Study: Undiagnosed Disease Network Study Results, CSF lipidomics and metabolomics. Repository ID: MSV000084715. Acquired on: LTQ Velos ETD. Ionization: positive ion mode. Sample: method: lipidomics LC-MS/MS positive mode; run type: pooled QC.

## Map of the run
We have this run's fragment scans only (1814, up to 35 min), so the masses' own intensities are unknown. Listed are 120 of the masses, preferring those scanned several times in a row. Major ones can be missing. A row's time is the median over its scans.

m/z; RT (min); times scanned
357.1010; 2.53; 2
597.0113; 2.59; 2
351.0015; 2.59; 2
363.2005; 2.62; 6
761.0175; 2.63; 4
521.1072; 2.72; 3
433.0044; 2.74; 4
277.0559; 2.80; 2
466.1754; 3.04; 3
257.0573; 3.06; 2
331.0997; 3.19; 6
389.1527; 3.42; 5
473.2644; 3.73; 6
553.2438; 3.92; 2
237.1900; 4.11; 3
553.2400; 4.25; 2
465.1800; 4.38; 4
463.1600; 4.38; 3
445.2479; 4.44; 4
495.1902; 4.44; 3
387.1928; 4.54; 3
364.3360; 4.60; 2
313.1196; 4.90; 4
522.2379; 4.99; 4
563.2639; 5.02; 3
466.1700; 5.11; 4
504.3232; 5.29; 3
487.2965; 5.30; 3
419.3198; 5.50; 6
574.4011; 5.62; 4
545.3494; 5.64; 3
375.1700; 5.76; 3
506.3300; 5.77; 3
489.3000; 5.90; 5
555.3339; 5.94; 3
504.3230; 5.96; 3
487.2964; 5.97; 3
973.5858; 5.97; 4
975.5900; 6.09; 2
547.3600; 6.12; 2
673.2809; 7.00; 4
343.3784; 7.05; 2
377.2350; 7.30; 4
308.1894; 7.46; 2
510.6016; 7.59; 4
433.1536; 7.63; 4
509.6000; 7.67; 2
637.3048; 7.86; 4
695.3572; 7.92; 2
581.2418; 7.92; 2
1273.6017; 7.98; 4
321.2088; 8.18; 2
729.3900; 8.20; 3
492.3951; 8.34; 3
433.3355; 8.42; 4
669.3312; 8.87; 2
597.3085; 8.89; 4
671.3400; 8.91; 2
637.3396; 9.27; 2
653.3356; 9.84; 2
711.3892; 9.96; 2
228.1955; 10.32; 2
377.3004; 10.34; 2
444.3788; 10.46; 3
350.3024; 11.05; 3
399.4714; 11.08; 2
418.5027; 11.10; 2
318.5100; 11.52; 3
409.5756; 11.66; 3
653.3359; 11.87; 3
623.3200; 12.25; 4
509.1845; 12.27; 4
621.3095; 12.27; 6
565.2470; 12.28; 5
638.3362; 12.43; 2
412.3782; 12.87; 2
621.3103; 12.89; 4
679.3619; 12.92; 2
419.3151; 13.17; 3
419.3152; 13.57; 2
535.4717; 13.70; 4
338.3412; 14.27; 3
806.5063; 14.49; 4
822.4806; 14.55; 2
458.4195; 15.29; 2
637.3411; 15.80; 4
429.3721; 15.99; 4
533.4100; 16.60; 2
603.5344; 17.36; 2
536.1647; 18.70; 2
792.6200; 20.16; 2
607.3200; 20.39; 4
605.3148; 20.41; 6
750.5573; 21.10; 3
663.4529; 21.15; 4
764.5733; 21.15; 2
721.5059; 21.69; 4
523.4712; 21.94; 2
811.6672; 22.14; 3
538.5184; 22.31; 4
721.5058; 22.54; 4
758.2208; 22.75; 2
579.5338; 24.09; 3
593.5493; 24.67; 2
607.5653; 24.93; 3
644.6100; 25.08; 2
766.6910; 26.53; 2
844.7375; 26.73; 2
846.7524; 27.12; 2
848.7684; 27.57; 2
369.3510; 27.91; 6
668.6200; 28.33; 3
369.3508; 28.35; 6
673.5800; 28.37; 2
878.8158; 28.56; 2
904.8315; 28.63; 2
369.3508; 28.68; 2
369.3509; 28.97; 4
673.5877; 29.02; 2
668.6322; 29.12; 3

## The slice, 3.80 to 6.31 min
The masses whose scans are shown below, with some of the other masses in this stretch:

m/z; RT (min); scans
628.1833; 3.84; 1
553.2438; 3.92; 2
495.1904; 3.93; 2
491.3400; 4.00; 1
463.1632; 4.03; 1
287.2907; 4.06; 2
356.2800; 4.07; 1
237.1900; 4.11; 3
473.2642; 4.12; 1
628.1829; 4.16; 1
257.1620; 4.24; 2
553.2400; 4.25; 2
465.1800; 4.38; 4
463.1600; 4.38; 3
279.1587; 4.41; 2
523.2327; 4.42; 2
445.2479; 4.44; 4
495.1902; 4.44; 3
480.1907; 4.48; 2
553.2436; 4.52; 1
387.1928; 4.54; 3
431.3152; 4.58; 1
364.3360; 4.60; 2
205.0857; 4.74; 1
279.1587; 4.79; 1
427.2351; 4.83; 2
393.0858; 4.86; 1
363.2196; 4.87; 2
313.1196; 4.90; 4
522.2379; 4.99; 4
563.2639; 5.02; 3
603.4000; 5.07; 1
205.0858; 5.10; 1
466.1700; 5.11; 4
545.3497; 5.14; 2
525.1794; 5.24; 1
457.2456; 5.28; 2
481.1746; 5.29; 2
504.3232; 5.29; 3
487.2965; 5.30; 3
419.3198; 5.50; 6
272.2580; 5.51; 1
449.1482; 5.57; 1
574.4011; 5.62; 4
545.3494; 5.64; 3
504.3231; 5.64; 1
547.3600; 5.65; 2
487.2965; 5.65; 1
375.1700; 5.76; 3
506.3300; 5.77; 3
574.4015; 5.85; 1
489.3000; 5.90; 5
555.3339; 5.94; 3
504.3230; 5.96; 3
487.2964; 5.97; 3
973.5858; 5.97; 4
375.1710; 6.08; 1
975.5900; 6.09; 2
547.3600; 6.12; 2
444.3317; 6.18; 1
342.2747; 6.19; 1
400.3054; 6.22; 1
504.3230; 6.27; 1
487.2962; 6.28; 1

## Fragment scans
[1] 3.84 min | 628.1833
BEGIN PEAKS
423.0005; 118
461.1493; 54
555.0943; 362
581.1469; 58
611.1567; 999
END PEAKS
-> Losses from the precursor: NH3 to 611.1567. Tentative formulas, best first: C22H34N3O18+, score 0.64; C38H27N3NaO5+, score 0.10. If C22H34N3O18+: fragment formulas: 611.1567 C22H31N2O18+, 581.1469 C21H29N2O17+, 555.0943 C18H23N2O18+, 461.1493 C16H29O15+, 423.0005 C8H11N2O18+. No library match.

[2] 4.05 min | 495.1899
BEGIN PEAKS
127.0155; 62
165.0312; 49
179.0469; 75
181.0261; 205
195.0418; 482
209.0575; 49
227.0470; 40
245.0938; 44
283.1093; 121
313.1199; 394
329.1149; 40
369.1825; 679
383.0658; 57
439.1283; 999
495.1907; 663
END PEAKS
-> Losses from the precursor: C4H8 to 439.1283. Tentative formulas, best first: C21H37O9P2+, score 0.84. The first would be C21H36O9P2 as [M+H]+. If C21H37O9P2+: assigned product ions: 439.1283 C17H29O9P2+, 383.0658 C13H21O9P2+, 369.1825 C19H30O5P+, 329.1149 C15H22O6P+, 313.1199 C15H22O5P+, 283.1093 C14H20O4P+, 245.0938 C11H18O4P+, 227.0470 C10H12O4P+, 209.0575 C7H14O5P+, 195.0418 C6H12O5P+, 181.0261 C5H10O5P+, 179.0469 C6H12O4P+, 165.0312 C5H10O4P+, 127.0155 C2H8O4P+. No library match.

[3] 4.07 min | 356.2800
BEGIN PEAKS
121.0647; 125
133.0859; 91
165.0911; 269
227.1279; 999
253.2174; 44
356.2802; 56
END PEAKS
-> Tentatively CC(C)(C)CC(C)(C)c1ccc(OCCOCCOCCO)cc1 or a related isomer (C20H34O4, [M+NH4]+). (p = 0.52). Likely class: Benzene and substituted derivatives.
Candidates for C20H34O4 [M+NH4]+, with the chance of each:
0.38 CC(C)(C)CC(C)(C)c1ccc(OCCOCCOCCO)cc1
0.06 CCCCCC(C)(C)c1ccc(OCCOCCOCCO)cc1
0.56 not listed
Fragment ions:
356.2802 precursor
227.1279 C12H19O4+ (loss of C8H19N)
165.0911 C10H13O2+
121.0647 C8H9O+

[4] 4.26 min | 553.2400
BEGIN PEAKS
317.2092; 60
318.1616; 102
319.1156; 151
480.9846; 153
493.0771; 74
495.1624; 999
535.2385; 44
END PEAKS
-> Best ion formula, uncertain: C29H38NaO9+. (p = 0.72).
Fragment ions:
495.1624 C25H28NaO9+ (loss of C4H10)
319.1156 C15H20NaO6+
318.1616 C22H22O2+•
317.2092 C18H30NaO3+

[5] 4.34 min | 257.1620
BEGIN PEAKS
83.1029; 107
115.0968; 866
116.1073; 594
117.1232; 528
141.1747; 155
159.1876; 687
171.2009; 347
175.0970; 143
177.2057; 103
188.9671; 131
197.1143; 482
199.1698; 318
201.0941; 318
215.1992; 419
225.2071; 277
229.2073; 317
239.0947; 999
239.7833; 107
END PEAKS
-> Best ion formula, uncertain: C14H22N2NaO+. Another ion of the same compound would help confirm this. Much of the strong signal is not assigned to this ion.

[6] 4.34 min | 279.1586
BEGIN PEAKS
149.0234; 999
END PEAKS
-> Tentatively Dibutyl phthalate, CCCCOC(=O)c1ccccc1C(=O)OCCCC or a related isomer (C16H22O4, [M+H]+). (p = 0.52). Likely class: Benzene and substituted derivatives.
Fragment ions:
149.0234 C8H5O3+ (loss of C8H18O)

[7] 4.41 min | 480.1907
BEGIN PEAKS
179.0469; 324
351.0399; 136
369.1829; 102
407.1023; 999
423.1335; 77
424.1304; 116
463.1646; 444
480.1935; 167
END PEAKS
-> Losses from the precursor: NH3 to 463.1646. Tentative formulas, best first: C24H31N3NaO4S+, score 0.10. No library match.

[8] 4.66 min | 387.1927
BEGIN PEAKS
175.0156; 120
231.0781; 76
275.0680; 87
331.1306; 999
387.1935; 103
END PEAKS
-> Losses from the precursor: C4H8 to 331.1306. Tentative formulas, best first: C19H32O6P+, score 0.58. If C19H32O6P+: fragments: 331.1306 C15H24O6P+, 275.0680 C11H16O6P+, 231.0781 C10H16O4P+, 175.0156 C6H8O4P+. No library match.

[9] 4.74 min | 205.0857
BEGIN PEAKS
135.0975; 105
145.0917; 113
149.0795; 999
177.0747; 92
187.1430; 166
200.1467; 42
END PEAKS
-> Best ion formula, uncertain: C12H13O3+. A better scan would help confirm this. Much of the strong signal is not assigned to this ion.

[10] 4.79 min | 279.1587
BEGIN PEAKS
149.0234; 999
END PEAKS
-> Tentatively Dibutyl phthalate, CCCCOC(=O)c1ccccc1C(=O)OCCCC or a related isomer (C16H22O4, [M+H]+). (p = 0.51). Likely class: Benzene and substituted derivatives.
Fragment ions:
149.0234 C8H5O3+ (loss of C8H18O)

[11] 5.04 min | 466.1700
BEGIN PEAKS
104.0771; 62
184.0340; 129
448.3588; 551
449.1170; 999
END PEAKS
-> Best ion formula, uncertain: C24H25FN5O2S+. Much of the strong signal is not assigned to this ion.

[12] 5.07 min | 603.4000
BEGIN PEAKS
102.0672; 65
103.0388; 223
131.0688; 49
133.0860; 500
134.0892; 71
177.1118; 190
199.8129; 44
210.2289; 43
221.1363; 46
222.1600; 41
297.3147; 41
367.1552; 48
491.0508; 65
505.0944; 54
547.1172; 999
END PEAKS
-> Small ions: 133.0860 C6H13O3+, 103.0388 C4H7O3+. No formula scored well. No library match.

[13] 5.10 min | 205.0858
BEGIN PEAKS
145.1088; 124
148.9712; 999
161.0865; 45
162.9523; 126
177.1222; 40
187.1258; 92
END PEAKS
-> Best ion formula, uncertain: C12H13O3+. A better scan would help confirm this. Much of the strong signal is not assigned to this ion.

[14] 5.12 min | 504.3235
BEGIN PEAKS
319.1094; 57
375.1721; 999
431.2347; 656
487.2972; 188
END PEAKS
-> Best ion formula, uncertain: C29H47NO4P+. (p = 0.59).
Candidates for C29H43O4P [M+NH4]+, with the chance of each:
0.47 CC(C)(C)c1cc2c(c(C(C)(C)C)c1)OP(=O)(O)Oc1c(cc(C(C)(C)C)cc1C(C)(C)C)C2
0.53 not listed
Fragment ions:
487.2972 C29H44O4P+ (loss of NH3)
431.2347 C25H36O4P+ (loss of C4H11N)
375.1721 C21H28O4P+ (loss of C8H19N)
319.1094 C17H20O4P+ (loss of C12H27N)

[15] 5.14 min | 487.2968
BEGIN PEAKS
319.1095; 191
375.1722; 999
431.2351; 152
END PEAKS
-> [M+H]+ of C29H43O4P; best candidate, uncertain: CC(C)(C)c1cc2c(c(C(C)(C)C)c1)OP(=O)(O)Oc1c(cc(C(C)(C)C)cc1C(C)(C)C)C2. (p = 0.54). Likely class: Organic phosphoric acids and derivatives.
Candidates for C29H43O4P [M+H]+, with the chance of each:
0.54 CC(C)(C)c1cc2c(c(C(C)(C)C)c1)OP(=O)(O)Oc1c(cc(C(C)(C)C)cc1C(C)(C)C)C2
0.04 CC(C)(C)c1ccc2c(C(C)(C)C)c1Cc1c(C(C)(C)C)ccc(c1C(C)(C)C)OP(=O)(O)O2
0.04 COP1(=O)Oc2c(cc(C(C)(C)C)cc2C(C)(C)C)-c2cc(C(C)(C)C)cc(C(C)(C)C)c2O1
0.04 CC(C)(C)c1cc2c(c(C(C)(C)C)c1)Cc1c(cc(C(C)(C)C)cc1C(C)(C)C)OP(=O)(O)O2
0.34 not listed
Fragment ions:
431.2351 C25H36O4P+ (loss of C4H8)
375.1722 C21H28O4P+ (loss of C8H16)
319.1095 C17H20O4P+ (loss of C12H24)

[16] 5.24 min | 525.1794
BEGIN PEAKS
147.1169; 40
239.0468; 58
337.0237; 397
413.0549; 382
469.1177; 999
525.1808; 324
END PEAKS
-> Best ion formula, uncertain: C25H35O8P2+. (p = 0.67).
Candidates for C25H34O8P2 [M+H]+, with the chance of each:
0.13 CC(C)(C)c1ccc(OP2(=O)OCC3(COP(=O)(Oc4ccccc4)OC3)CO2)c(C(C)(C)C)c1 (in silico)
0.87 not listed
Fragment ions:
525.1808 precursor
469.1177 C21H27O8P2+ (loss of C4H8)
413.0549 C17H19O8P2+ (loss of C8H16)
337.0237 C11H15O8P2+ (loss of C14H20)
239.0468 C11H12O4P+
147.1169 C11H15+

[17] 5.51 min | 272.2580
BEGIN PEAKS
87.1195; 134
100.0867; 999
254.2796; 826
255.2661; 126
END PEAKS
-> Best ion formula, uncertain: C16H34NO2+.

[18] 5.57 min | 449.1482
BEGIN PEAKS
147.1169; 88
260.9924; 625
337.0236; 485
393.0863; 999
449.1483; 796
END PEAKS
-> Losses from the precursor: C4H8 to 393.0863. Tentative formulas, best first: C19H31O8P2+, score 0.52; C24H27NaO5P+, score 0.12. The first would be C19H30O8P2 as [M+H]+. If C19H31O8P2+: assigned ions: 393.0863 C15H23O8P2+, 337.0236 C11H15O8P2+, 260.9924 C5H11O8P2+, 147.1169 C11H15+. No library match.

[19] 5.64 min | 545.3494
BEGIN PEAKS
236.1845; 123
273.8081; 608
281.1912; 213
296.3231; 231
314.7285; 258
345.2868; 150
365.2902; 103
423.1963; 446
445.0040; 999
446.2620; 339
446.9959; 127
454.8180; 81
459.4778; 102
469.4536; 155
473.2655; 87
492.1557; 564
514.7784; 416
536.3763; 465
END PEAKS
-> Best ion formula, uncertain: C31H50N2O4P+. Another ion of the same compound would help confirm this. Much of the strong signal is not assigned to this ion.

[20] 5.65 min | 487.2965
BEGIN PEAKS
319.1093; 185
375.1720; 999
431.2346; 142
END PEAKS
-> [M+H]+ of C29H43O4P; best candidate, uncertain: CC(C)(C)c1cc2c(c(C(C)(C)C)c1)OP(=O)(O)Oc1c(cc(C(C)(C)C)cc1C(C)(C)C)C2. (p = 0.54). Likely class: Organic phosphoric acids and derivatives.
Candidates for C29H43O4P [M+H]+, with the chance of each:
0.54 CC(C)(C)c1cc2c(c(C(C)(C)C)c1)OP(=O)(O)Oc1c(cc(C(C)(C)C)cc1C(C)(C)C)C2
0.04 CC(C)(C)c1ccc2c(C(C)(C)C)c1Cc1c(C(C)(C)C)ccc(c1C(C)(C)C)OP(=O)(O)O2
0.04 COP1(=O)Oc2c(cc(C(C)(C)C)cc2C(C)(C)C)-c2cc(C(C)(C)C)cc(C(C)(C)C)c2O1
0.04 CC(C)(C)c1cc2c(c(C(C)(C)C)c1)Cc1c(cc(C(C)(C)C)cc1C(C)(C)C)OP(=O)(O)O2
0.34 not listed
Fragment ions:
431.2346 C25H36O4P+ (loss of C4H8)
375.1720 C21H28O4P+ (loss of C8H16)
319.1093 C17H20O4P+ (loss of C12H24)

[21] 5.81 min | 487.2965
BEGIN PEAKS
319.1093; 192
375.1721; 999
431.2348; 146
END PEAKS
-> [M+H]+ of C29H43O4P; best candidate, uncertain: CC(C)(C)c1cc2c(c(C(C)(C)C)c1)OP(=O)(O)Oc1c(cc(C(C)(C)C)cc1C(C)(C)C)C2. (p = 0.54). Likely class: Organic phosphoric acids and derivatives.
Candidates for C29H43O4P [M+H]+, with the chance of each:
0.54 CC(C)(C)c1cc2c(c(C(C)(C)C)c1)OP(=O)(O)Oc1c(cc(C(C)(C)C)cc1C(C)(C)C)C2
0.04 CC(C)(C)c1ccc2c(C(C)(C)C)c1Cc1c(C(C)(C)C)ccc(c1C(C)(C)C)OP(=O)(O)O2
0.04 COP1(=O)Oc2c(cc(C(C)(C)C)cc2C(C)(C)C)-c2cc(C(C)(C)C)cc(C(C)(C)C)c2O1
0.04 CC(C)(C)c1cc2c(c(C(C)(C)C)c1)Cc1c(cc(C(C)(C)C)cc1C(C)(C)C)OP(=O)(O)O2
0.34 not listed
Fragment ions:
431.2348 C25H36O4P+ (loss of C4H8)
375.1721 C21H28O4P+ (loss of C8H16)
319.1093 C17H20O4P+ (loss of C12H24)

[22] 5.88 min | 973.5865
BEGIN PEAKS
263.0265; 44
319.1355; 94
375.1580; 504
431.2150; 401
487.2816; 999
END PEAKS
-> Comes out with scan 21, and together they fit one molecule, C29H43O4P, as [M+H]+ there and [2M+H]+ here. So this ion is probably C58H87O8P2+.

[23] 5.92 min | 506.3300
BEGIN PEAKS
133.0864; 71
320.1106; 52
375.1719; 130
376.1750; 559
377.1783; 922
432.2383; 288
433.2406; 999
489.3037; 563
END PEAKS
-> Best ion formula, uncertain: C29H47NO4P+. What was isolated is the M+2 isotope of that ion.

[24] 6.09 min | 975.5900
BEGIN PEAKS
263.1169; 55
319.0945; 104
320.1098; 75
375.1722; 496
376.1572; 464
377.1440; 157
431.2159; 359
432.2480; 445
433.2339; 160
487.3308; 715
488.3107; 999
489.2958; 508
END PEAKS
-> Best ion formula, uncertain: C58H87O8P2+. What was isolated is the M+2 isotope of that ion.

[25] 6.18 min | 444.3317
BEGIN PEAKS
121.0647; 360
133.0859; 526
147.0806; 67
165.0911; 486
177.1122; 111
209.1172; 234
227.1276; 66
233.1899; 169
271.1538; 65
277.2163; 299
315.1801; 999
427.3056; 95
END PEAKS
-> Likely CC(C)(C)CC(C)(C)c1ccc(OCCOCCOCCOCCOCCO)cc1 (C24H42O6, [M+NH4]+). (p = 0.71). Likely class: Benzene and substituted derivatives.
Candidates for C24H42O6 [M+NH4]+, with the chance of each:
0.71 CC(C)(C)CC(C)(C)c1ccc(OCCOCCOCCOCCOCCO)cc1
0.04 CCCCCC(C)(C)c1ccc(OCCOCCOCCOCCOCCO)cc1
0.25 not listed
Fragment ions:
427.3056 C24H43O6+ (loss of NH3)
315.1801 C16H27O6+ (*c1ccc(OCCOCCOCCOCCOCCO)cc1)
271.1538 C14H23O5+ (loss of C10H23NO)
233.1899 C16H25O+ (*CCOc1ccc(C(C)(C)CC(C)(C)C)cc1)
227.1276 C12H19O4+
209.1172 C12H17O3+
165.0911 C10H13O2+
147.0806 C10H11O+
121.0647 C8H9O+

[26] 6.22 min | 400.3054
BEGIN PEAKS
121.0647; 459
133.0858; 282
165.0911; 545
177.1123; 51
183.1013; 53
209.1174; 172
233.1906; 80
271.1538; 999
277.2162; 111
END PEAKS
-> [M+NH4]+ of C22H38O5; best candidate, uncertain: Triton X-45(n=4), CC(C)(C)CC(C)(C)c1ccc(OCCOCCOCCOCCO)cc1. (p = 0.64).
Candidates for C22H38O5 [M+NH4]+, with the chance of each:
0.64 Triton X-45(n=4), CC(C)(C)CC(C)(C)c1ccc(OCCOCCOCCOCCO)cc1
0.04 CCCCCC(C)(C)c1ccc(OCCOCCOCCOCCO)cc1
0.32 not listed
Fragment ions:
271.1538 C14H23O5+ (loss of C8H19N)
209.1174 C12H17O3+
183.1013 C10H15O3+
165.0911 C10H13O2+
121.0647 C8H9O+

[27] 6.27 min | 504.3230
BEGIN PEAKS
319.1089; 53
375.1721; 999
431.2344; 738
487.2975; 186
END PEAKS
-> Best ion formula, uncertain: C29H47NO4P+. (p = 0.59).
Candidates for C29H43O4P [M+NH4]+, with the chance of each:
0.47 CC(C)(C)c1cc2c(c(C(C)(C)C)c1)OP(=O)(O)Oc1c(cc(C(C)(C)C)cc1C(C)(C)C)C2
0.53 not listed
Fragment ions:
487.2975 C29H44O4P+ (loss of NH3)
431.2344 C25H36O4P+ (loss of C4H11N)
375.1721 C21H28O4P+ (loss of C8H19N)
319.1089 C17H20O4P+ (loss of C12H27N)

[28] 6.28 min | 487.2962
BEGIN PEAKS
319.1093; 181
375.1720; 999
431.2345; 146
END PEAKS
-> [M+H]+ of C29H43O4P; best candidate, uncertain: CC(C)(C)c1cc2c(c(C(C)(C)C)c1)OP(=O)(O)Oc1c(cc(C(C)(C)C)cc1C(C)(C)C)C2. (p = 0.54). Likely class: Organic phosphoric acids and derivatives.
Candidates for C29H43O4P [M+H]+, with the chance of each:
0.54 CC(C)(C)c1cc2c(c(C(C)(C)C)c1)OP(=O)(O)Oc1c(cc(C(C)(C)C)cc1C(C)(C)C)C2
0.04 CC(C)(C)c1ccc2c(C(C)(C)C)c1Cc1c(C(C)(C)C)ccc(c1C(C)(C)C)OP(=O)(O)O2
0.04 COP1(=O)Oc2c(cc(C(C)(C)C)cc2C(C)(C)C)-c2cc(C(C)(C)C)cc(C(C)(C)C)c2O1
0.04 CC(C)(C)c1cc2c(c(C(C)(C)C)c1)Cc1c(cc(C(C)(C)C)cc1C(C)(C)C)OP(=O)(O)O2
0.34 not listed
Fragment ions:
431.2345 C25H36O4P+ (loss of C4H8)
375.1720 C21H28O4P+ (loss of C8H16)
319.1093 C17H20O4P+ (loss of C12H24)

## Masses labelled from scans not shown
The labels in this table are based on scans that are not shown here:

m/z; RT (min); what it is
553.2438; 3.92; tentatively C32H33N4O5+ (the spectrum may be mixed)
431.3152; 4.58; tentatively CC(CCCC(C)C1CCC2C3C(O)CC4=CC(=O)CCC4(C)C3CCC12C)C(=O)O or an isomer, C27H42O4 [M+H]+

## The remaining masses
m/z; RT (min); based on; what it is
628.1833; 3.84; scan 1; unassigned
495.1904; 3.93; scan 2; unassigned
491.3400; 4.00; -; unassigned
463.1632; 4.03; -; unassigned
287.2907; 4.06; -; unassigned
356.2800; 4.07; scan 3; tentatively CC(C)(C)CC(C)(C)c1ccc(OCCOCCOCCO)cc1 or an isomer, C20H34O4 [M+NH4]+, usually a lab contaminant
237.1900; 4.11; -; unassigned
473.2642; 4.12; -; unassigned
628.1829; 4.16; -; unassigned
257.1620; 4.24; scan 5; tentatively C14H22N2NaO+ (the spectrum may be mixed)
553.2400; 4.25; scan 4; tentatively C29H38NaO9+
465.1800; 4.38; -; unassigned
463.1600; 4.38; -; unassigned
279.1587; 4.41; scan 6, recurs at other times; tentatively Dibutyl phthalate or an isomer, C16H22O4 [M+H]+, usually a lab contaminant (perhaps background, or a peak's tail)
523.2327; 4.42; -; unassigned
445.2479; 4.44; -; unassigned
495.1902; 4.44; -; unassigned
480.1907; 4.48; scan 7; unassigned
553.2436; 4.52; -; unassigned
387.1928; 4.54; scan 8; unassigned
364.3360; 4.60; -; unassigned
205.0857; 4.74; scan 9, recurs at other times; tentatively C12H13O3+ (the spectrum may be mixed) (perhaps background, or a peak's tail)
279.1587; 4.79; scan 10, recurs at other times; tentatively Dibutyl phthalate or an isomer, C16H22O4 [M+H]+, usually a lab contaminant (perhaps background, or a peak's tail)
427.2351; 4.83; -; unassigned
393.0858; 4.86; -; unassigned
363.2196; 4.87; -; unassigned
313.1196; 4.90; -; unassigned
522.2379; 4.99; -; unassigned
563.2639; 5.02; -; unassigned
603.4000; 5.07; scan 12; unassigned
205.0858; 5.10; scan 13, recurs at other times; tentatively C12H13O3+ (the spectrum may be mixed) (perhaps background, or a peak's tail)
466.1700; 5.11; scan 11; tentatively C24H25FN5O2S+ (the spectrum may be mixed)
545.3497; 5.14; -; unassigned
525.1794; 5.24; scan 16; tentatively C25H35O8P2+
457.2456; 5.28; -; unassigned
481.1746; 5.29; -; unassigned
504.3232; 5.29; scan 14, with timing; probably [M+NH4]+ of the molecule that gives 487.2965 (C29H43O4P), usually a lab contaminant
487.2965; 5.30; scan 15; tentatively CC(C)(C)c1cc2c(c(C(C)(C)C)c1)OP(=O)(O)Oc1c(cc(C(C)(C)C)cc1C(C)(C)C)C2, C29H43O4P [M+H]+, usually a lab contaminant
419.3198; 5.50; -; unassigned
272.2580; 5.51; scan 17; tentatively C16H34NO2+
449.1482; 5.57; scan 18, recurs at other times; unassigned (perhaps background, or a peak's tail)
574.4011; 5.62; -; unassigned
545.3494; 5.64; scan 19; tentatively C31H50N2O4P+ (the spectrum may be mixed)
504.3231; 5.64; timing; probably [M+NH4]+ of the molecule that gives 487.2965 (C29H43O4P), usually a lab contaminant
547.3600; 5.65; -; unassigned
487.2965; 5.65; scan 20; tentatively CC(C)(C)c1cc2c(c(C(C)(C)C)c1)OP(=O)(O)Oc1c(cc(C(C)(C)C)cc1C(C)(C)C)C2, C29H43O4P [M+H]+, usually a lab contaminant
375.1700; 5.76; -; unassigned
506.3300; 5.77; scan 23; perhaps an isotope peak of C29H47NO4P+
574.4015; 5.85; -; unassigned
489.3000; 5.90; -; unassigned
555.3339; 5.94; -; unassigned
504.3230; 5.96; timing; probably [M+NH4]+ of the molecule that gives 487.2964 (C29H43O4P), usually a lab contaminant
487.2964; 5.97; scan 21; tentatively CC(C)(C)c1cc2c(c(C(C)(C)C)c1)OP(=O)(O)Oc1c(cc(C(C)(C)C)cc1C(C)(C)C)C2, C29H43O4P [M+H]+, usually a lab contaminant
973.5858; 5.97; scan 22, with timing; probably [2M+H]+ of the molecule that gives 487.2964 (C29H43O4P), usually a lab contaminant
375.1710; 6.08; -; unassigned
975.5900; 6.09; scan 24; perhaps an isotope peak of C58H87O8P2+
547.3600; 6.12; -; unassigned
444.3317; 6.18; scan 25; likely CC(C)(C)CC(C)(C)c1ccc(OCCOCCOCCOCCOCCO)cc1, C24H42O6 [M+NH4]+, usually a lab contaminant
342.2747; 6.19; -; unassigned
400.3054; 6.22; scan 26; tentatively Triton X-45(n=4), C22H38O5 [M+NH4]+, usually a lab contaminant
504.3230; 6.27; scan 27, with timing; probably [M+NH4]+ of the molecule that gives 487.2962 (C29H43O4P), usually a lab contaminant
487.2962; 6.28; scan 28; tentatively CC(C)(C)c1cc2c(c(C(C)(C)C)c1)OP(=O)(O)Oc1c(cc(C(C)(C)C)cc1C(C)(C)C)C2, C29H43O4P [M+H]+, usually a lab contaminant

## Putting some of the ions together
- At 5.30 min, 2 masses probably come from one molecule, tentatively CC(C)(C)c1cc2c(c(C(C)(C)C)c1)OP(=O)(O)Oc1c(cc(C(C)(C)C)cc1C(C)(C)C)C2 (C29H43O4P), usually a lab contaminant: 487.2965 [M+H]+ and 504.3232 [M+NH4]+.
- At 5.65 min, 2 masses probably come from one molecule, tentatively CC(C)(C)c1cc2c(c(C(C)(C)C)c1)OP(=O)(O)Oc1c(cc(C(C)(C)C)cc1C(C)(C)C)C2 (C29H43O4P), usually a lab contaminant: 487.2965 [M+H]+ and 504.3231 [M+NH4]+.
- At 5.97 min, 3 masses probably come from one molecule, tentatively CC(C)(C)c1cc2c(c(C(C)(C)C)c1)OP(=O)(O)Oc1c(cc(C(C)(C)C)cc1C(C)(C)C)C2 (C29H43O4P), usually a lab contaminant: 487.2964 [M+H]+, 504.3230 [M+NH4]+ and 973.5858 [2M+H]+.
- At 6.28 min, 2 masses probably come from one molecule, tentatively CC(C)(C)c1cc2c(c(C(C)(C)C)c1)OP(=O)(O)Oc1c(cc(C(C)(C)C)cc1C(C)(C)C)C2 (C29H43O4P), usually a lab contaminant: 487.2962 [M+H]+ and 504.3230 [M+NH4]+.